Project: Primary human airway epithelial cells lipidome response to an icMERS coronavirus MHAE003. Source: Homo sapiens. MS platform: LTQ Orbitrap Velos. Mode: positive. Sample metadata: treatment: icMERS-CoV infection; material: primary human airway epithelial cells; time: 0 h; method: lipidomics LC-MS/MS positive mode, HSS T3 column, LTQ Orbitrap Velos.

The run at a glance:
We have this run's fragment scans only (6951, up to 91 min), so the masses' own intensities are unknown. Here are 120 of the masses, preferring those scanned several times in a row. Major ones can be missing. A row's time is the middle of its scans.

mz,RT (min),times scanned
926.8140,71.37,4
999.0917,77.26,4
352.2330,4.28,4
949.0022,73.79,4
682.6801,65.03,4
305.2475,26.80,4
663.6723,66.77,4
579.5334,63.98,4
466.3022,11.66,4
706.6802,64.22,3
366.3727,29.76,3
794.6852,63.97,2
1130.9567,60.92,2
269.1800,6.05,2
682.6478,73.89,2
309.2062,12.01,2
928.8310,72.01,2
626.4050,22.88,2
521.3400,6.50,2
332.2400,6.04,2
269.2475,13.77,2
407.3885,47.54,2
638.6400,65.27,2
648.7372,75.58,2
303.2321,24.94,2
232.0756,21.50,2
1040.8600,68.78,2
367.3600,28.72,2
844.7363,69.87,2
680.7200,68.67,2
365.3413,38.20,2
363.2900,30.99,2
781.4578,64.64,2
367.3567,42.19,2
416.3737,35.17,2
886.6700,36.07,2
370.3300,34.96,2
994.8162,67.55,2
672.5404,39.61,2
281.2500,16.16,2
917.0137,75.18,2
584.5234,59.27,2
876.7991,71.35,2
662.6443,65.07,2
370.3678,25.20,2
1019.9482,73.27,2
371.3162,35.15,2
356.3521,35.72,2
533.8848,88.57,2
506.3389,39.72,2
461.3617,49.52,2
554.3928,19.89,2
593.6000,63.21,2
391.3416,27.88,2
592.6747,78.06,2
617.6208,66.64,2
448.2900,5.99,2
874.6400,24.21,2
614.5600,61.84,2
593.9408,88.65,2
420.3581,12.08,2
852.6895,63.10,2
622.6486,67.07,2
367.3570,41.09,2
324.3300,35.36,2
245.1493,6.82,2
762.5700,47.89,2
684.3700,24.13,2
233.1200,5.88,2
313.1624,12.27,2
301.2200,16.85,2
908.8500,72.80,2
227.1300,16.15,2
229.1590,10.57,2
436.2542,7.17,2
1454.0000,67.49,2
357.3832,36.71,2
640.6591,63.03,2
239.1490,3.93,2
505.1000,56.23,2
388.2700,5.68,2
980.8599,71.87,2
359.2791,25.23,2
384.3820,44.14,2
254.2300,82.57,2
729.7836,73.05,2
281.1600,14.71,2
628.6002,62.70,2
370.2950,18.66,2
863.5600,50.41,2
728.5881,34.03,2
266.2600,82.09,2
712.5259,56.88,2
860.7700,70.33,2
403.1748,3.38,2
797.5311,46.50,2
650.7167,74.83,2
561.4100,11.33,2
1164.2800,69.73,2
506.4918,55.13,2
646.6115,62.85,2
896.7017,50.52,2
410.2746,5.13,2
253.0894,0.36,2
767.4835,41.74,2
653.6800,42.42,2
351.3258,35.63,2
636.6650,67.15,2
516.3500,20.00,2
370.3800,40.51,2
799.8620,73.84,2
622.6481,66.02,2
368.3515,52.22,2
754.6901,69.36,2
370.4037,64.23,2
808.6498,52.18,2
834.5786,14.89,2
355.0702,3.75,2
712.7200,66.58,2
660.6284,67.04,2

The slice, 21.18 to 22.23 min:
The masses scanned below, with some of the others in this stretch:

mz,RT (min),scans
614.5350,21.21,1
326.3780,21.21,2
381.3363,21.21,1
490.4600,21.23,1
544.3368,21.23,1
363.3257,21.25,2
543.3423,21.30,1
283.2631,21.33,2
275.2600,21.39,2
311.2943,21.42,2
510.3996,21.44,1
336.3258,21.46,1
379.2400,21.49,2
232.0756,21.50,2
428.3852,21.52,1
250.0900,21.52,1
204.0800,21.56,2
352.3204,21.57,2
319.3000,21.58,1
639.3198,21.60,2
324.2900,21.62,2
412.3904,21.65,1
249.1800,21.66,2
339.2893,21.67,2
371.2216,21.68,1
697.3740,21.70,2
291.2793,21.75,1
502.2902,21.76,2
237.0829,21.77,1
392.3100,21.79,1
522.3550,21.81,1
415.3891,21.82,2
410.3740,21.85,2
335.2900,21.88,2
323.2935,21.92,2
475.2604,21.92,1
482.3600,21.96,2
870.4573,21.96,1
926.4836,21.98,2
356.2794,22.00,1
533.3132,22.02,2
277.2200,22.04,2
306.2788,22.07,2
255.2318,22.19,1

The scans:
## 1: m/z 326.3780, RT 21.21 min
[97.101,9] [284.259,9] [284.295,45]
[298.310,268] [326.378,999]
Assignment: Best ion formula, uncertain: C22H48N+. A better scan would help confirm this.

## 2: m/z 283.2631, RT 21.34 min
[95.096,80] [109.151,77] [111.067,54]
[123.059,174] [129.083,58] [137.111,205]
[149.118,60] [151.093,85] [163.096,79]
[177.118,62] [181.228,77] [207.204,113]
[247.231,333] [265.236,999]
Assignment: Best ion formula, uncertain: C18H35O2+. Much of the strong signal is not assigned to this ion.

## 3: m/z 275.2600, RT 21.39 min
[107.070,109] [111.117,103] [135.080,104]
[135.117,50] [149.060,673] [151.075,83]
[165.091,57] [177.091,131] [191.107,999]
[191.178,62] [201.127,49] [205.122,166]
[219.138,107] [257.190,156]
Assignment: No formula scored well. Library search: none.

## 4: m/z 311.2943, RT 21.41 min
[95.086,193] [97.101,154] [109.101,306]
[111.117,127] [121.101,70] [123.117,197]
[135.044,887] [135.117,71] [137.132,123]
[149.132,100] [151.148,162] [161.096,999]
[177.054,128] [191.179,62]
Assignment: Likely formula C20H38O2 ([M+H]+, ion C20H39O2+).

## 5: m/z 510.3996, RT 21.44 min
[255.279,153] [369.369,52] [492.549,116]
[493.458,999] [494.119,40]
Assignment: Best ion formula, uncertain: C26H56NO8+. A better scan would help confirm this. Much of the strong signal is not assigned to this ion.

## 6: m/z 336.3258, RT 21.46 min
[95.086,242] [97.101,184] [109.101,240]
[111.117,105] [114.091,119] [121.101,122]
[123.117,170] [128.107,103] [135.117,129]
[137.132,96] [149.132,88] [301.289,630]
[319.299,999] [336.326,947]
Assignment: A weak lead: FA 22:2 amide, C22H41NO, [M+H]+.
Assigned peaks: m/z 95.086 C7H11+; m/z 97.101 C7H13+; m/z 109.101 C8H13+; m/z 111.117 C8H15+; m/z 114.091 C6H12NO+; m/z 121.101 C9H13+; m/z 123.117 C9H15+; m/z 128.107 C7H14NO+; m/z 135.117 C10H15+; m/z 137.132 C10H17+; m/z 149.132 C11H17+; m/z 301.289 C22H37+ loss of H2O + NH3; m/z 319.299 C22H39O+ loss of NH3; m/z 336.326 C22H42NO+ (precursor)

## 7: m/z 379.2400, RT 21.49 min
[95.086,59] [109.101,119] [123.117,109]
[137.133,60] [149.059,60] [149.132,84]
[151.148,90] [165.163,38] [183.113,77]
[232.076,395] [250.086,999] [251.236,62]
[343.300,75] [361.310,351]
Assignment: Tentatively Octocrylene, CCCCC(CC)COC(=O)C(C#N)=C(c1ccccc1)c1ccccc1 (C24H27NO2, [M+NH4]+). Likely class: Benzene and substituted derivatives.
Chance of each structure for C24H27NO2 [M+NH4]+: Octocrylene, CCCCC(CC)COC(=O)C(C#N)=C(c1ccccc1)c1ccccc1: 0.70; octan-2-yl 2-cyano-3,3-diphenylprop-2-enoate, CCCCCCC(C)OC(=O)C(C#N)=C(c1ccccc1)c1ccccc1: 0.14; octyl 2-cyano-3,3-diphenylprop-2-enoate, CCCCCCCCOC(=O)C(C#N)=C(c1ccccc1)c1ccccc1: 0.03; not listed: 0.13
Assigned peaks: m/z 95.086 C7H11+; m/z 109.101 C8H13+; m/z 123.117 C9H15+; m/z 137.133 C10H17+; m/z 149.059 C9H9O2+; m/z 149.132 C11H17+; m/z 151.148 C11H19+; m/z 183.113 C9H15N2O2+; m/z 250.086 C16H12NO2+

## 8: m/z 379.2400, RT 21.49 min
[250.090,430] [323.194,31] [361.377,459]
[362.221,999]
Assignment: Ion formula C24H31N2O2+; adduct and structure open. A better scan would help confirm this. Much of the strong signal is not assigned to this ion.

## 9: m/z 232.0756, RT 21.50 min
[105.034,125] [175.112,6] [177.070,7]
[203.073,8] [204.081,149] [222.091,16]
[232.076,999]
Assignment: Likely 2-Cyano-3,3-diphenylacrylic acid, N#CC(C(=O)O)=C(c1ccccc1)c1ccccc1 (C16H11NO2, [M+H-H2O]+). Likely class: Benzene and substituted derivatives.
Chance of each structure for C16H11NO2 [M+H-H2O]+: 2-Cyano-3,3-diphenylacrylic acid, N#CC(C(=O)O)=C(c1ccccc1)c1ccccc1: 0.80; not listed: 0.20
Assigned peaks: m/z 105.034 C7H5O+; m/z 177.070 C14H9+ loss of C2HNO; m/z 204.081 C15H10N+ loss of CO; m/z 232.076 C16H10NO+ (precursor)

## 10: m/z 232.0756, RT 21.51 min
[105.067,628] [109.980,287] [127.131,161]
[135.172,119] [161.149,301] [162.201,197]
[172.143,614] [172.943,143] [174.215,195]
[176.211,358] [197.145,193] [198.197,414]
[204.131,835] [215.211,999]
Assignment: Ion formula C16H10NO+; adduct and structure open. A better scan would help confirm this. Much of the strong signal is not assigned to this ion.

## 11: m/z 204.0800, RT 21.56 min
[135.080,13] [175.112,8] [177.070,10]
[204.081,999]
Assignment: Ion formula C15H10N+; adduct and structure open. May be an in-source fragment.

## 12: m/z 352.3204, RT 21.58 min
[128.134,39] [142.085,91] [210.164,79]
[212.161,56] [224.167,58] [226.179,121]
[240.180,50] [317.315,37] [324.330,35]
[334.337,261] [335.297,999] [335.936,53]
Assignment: Ion formula C22H42NO2+; adduct and structure open. A better scan would help confirm this.

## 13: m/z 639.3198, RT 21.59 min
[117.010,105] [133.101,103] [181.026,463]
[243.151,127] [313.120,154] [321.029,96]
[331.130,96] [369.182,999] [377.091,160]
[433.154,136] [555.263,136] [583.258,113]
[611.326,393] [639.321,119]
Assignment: Mass differences fit CO to 611.326, C4H8 to 583.258. Formula candidates: C33H53O8P2+, score 0.53. If right, neutral C33H52O8P2, [M+H]+. Under C33H53O8P2+: peaks explained: 611.326 C32H53O7P2+, 583.258 C29H45O8P2+, 555.263 C28H45O7P2+, 433.154 C19H31O7P2+, 377.091 C15H23O7P2+, 369.182 C19H30O5P+, 321.029 C11H15O7P2+, 313.120 C15H22O5P+, 181.026 C5H10O5P+, 133.101 C10H13+. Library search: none.

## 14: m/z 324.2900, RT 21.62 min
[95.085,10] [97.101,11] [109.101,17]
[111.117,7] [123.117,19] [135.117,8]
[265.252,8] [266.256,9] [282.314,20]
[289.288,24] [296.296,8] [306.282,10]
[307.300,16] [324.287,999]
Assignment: Mass differences fit CO to 296.296. Low-mass fragments fit 135.117 C10H15+, 123.117 C9H15+, 111.117 C8H15+, 109.101 C8H13+, 97.101 C7H13+, 95.085 C7H11+. No formula scored well. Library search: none.

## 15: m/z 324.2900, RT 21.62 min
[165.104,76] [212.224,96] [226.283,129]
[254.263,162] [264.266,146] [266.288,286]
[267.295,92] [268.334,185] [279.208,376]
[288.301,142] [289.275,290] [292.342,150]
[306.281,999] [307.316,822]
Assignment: Ion formula C20H38NO2+; adduct and structure open. Much of the strong signal is not assigned to this ion.

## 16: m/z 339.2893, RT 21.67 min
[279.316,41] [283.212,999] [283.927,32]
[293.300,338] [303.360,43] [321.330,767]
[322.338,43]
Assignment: Ion formula C21H39O3+; adduct and structure open. A better scan would help confirm this. Much of the strong signal is not assigned to this ion.

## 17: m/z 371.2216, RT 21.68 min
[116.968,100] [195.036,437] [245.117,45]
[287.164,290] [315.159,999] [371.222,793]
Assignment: Best ion formula, uncertain: C23H31O4+.
Assigned peaks: m/z 245.117 C15H17O3+; m/z 287.164 C18H23O3+ loss of C5H8O; m/z 315.159 C19H23O4+ loss of C4H8; m/z 371.222 C23H31O4+ (precursor)

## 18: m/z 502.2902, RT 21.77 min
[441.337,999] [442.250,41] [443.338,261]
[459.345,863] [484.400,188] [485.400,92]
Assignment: Ion formula C23H46NNaO7P+; adduct and structure open. A better scan would help confirm this. Much of the strong signal is not assigned to this ion.

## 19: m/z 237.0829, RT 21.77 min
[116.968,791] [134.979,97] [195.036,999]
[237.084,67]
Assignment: Likely inorganic or metal-containing ion.

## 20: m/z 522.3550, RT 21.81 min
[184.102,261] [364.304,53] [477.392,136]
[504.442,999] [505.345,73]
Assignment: Best ion formula, uncertain: C26H53NO7P+. Much of the strong signal is not assigned to this ion.

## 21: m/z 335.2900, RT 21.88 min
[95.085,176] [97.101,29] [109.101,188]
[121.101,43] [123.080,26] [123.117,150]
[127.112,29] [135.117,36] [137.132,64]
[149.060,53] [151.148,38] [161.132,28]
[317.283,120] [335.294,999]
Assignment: Low-mass fragments fit 135.117 C10H15+, 123.117 C9H15+, 121.101 C9H13+, 109.101 C8H13+, 97.101 C7H13+, 95.085 C7H11+. Formula candidates: C17H39N2O4+, score 0.46. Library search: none.

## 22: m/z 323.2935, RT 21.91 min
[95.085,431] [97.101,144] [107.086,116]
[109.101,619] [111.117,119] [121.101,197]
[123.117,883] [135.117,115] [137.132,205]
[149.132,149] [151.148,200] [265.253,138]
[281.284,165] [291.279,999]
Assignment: Ion formula C21H39O2+; adduct and structure open.
Assigned peaks: m/z 95.085 C7H11+; m/z 97.101 C7H13+; m/z 107.086 C8H11+; m/z 109.101 C8H13+; m/z 111.117 C8H15+; m/z 121.101 C9H13+; m/z 123.117 C9H15+; m/z 135.117 C10H15+; m/z 137.132 C10H17+; m/z 149.132 C11H17+; m/z 151.148 C11H19+; m/z 265.253 C18H33O+ loss of C3H6O; m/z 281.284 C19H37O+ loss of C2H2O

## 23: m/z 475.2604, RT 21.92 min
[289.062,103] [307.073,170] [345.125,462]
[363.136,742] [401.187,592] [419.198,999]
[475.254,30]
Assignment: Mass differences fit C4H8 to 419.198. Formula candidates: C27H40O5P+, score 0.52; C29H35N2O4+, score 0.13. If right, neutral C27H39O5P, [M+H]+. Under C27H40O5P+: assigned product ions: 419.198 C23H32O5P+, 401.187 C23H30O4P+, 363.136 C19H24O5P+, 345.125 C19H22O4P+, 307.073 C15H16O5P+, 289.062 C15H14O4P+. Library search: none.

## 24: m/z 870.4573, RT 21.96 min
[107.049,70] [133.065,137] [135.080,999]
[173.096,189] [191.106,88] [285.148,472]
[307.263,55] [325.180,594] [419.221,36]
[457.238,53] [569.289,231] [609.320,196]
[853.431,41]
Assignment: Likely formula C54H60O9 ([M+NH4]+, ion C54H64NO9+). Likely class: Benzene and substituted derivatives.
Chance of each structure for C54H60O9 [M+NH4]+: CC1(C)c2ccc(cc2)OCC(O)COc2ccc(cc2)C(C)(C)c2ccc(cc2)OCC(O)COc2ccc(cc2)C(C)(C)c2ccc(cc2)OCC(O)COc2ccc1cc2: 0.16; CC(C)(c1ccc(O)cc1)c1ccc(OCC(O)COc2ccc(C(C)(C)c3ccc(OCC(O)COc4ccc(C(C)(C)c5ccc(OCC6CO6)cc5)cc4)cc3)cc2)cc1 (in silico): 0.06; C=C(C)c1ccccc1OCC(O)COc1ccc(C(C)(C)c2ccc(OCC(O)COc3ccc(C(C)(C)c4ccc(OCC(O)COc5ccccc5)cc4)cc3)cc2)cc1 (in silico): 0.03; not listed: 0.75
Assigned peaks: m/z 107.049 C7H7O+; m/z 133.065 C9H9O+; m/z 135.080 C9H11O+; m/z 173.096 C12H13O+; m/z 191.106 C12H15O2+; m/z 285.148 C18H21O3+; m/z 307.263 C20H35O2+; m/z 325.180 C21H25O3+; m/z 457.238 C30H33O4+; m/z 569.289 C36H41O6+; m/z 609.320 C39H45O6+; m/z 853.431 C54H61O9+ loss of NH3

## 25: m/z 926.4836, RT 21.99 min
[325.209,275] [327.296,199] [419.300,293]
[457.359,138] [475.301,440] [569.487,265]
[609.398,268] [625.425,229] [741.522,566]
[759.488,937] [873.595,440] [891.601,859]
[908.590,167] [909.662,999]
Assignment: Ion formula C57H68NO10+; adduct and structure open. A better scan would help confirm this.

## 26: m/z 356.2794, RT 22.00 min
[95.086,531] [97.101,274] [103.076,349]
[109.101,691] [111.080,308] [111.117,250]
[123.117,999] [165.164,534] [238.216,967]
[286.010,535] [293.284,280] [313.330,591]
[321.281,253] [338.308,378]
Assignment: Best ion formula, uncertain: C20H38NO4+. A better scan would help confirm this.
Assigned peaks: m/z 95.086 C7H11+; m/z 97.101 C7H13+; m/z 103.076 C5H11O2+; m/z 109.101 C8H13+; m/z 111.080 C7H11O+; m/z 111.117 C8H15+; m/z 123.117 C9H15+; m/z 165.164 C12H21+; m/z 238.216 C15H28NO+

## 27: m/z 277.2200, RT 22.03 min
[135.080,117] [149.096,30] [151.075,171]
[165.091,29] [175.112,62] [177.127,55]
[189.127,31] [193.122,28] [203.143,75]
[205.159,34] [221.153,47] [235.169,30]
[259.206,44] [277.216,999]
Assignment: No formula scored well. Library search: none.

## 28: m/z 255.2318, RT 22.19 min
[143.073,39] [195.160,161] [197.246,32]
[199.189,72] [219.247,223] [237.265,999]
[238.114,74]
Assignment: Best ion formula, uncertain: C16H31O2+. Much of the strong signal is not assigned to this ion.

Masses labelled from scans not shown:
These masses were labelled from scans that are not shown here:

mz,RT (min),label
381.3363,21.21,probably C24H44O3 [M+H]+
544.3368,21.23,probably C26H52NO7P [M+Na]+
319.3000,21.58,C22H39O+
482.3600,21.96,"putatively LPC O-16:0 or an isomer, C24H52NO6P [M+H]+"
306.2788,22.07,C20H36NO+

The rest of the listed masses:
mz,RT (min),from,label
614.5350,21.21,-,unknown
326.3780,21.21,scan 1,tentatively C22H48N+
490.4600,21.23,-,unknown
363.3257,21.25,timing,probably [M+H-H2O]+ of the molecule that gives 381.3363 (C24H44O3)
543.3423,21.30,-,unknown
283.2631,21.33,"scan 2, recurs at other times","tentatively C18H35O2+ (the spectrum may be mixed) (perhaps background, or a peak's tail)"
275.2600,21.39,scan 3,unknown
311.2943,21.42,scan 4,probably C20H38O2 [M+H]+
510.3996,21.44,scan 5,tentatively C26H56NO8+ (the spectrum may be mixed)
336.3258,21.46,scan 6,"tentatively FA 22:2 amide, C22H41NO [M+H]+, usually a lab contaminant"
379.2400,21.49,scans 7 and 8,"tentatively Octocrylene, C24H27NO2 [M+NH4]+, usually a lab contaminant"
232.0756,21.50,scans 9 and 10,"likely 2-Cyano-3,3-diphenylacrylic acid, C16H11NO2 [M+H-H2O]+"
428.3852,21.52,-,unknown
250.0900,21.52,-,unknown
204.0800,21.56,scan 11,probably C15H10N+
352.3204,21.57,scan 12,probably C22H42NO2+
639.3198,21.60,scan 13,unknown
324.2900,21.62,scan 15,probably C20H38NO2+ (the spectrum may be mixed)
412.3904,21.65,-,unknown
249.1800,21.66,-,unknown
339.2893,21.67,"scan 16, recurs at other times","probably C21H39O3+ (the spectrum may be mixed) (perhaps background, or a peak's tail)"
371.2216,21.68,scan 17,tentatively C23H31O4+
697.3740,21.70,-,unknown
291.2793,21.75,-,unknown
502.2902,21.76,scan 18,probably C23H46NNaO7P+ (the spectrum may be mixed)
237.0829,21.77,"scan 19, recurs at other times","probably an inorganic or metal-containing ion (perhaps background, or a peak's tail)"
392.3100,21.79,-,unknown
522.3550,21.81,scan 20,tentatively C26H53NO7P+ (the spectrum may be mixed)
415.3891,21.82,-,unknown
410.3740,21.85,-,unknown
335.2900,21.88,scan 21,unknown
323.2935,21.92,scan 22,C21H39O2+
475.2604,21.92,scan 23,unknown
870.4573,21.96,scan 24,probably C54H60O9 [M+NH4]+
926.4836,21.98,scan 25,probably C57H68NO10+
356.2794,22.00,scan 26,tentatively C20H38NO4+
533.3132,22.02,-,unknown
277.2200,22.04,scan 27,unknown
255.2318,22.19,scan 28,tentatively C16H31O2+ (the spectrum may be mixed)

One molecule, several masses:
- At 21.21 min, 2 masses probably come from one molecule, C24H44O3: 381.3363 [M+H]+ and 363.3257 [M+H-H2O]+.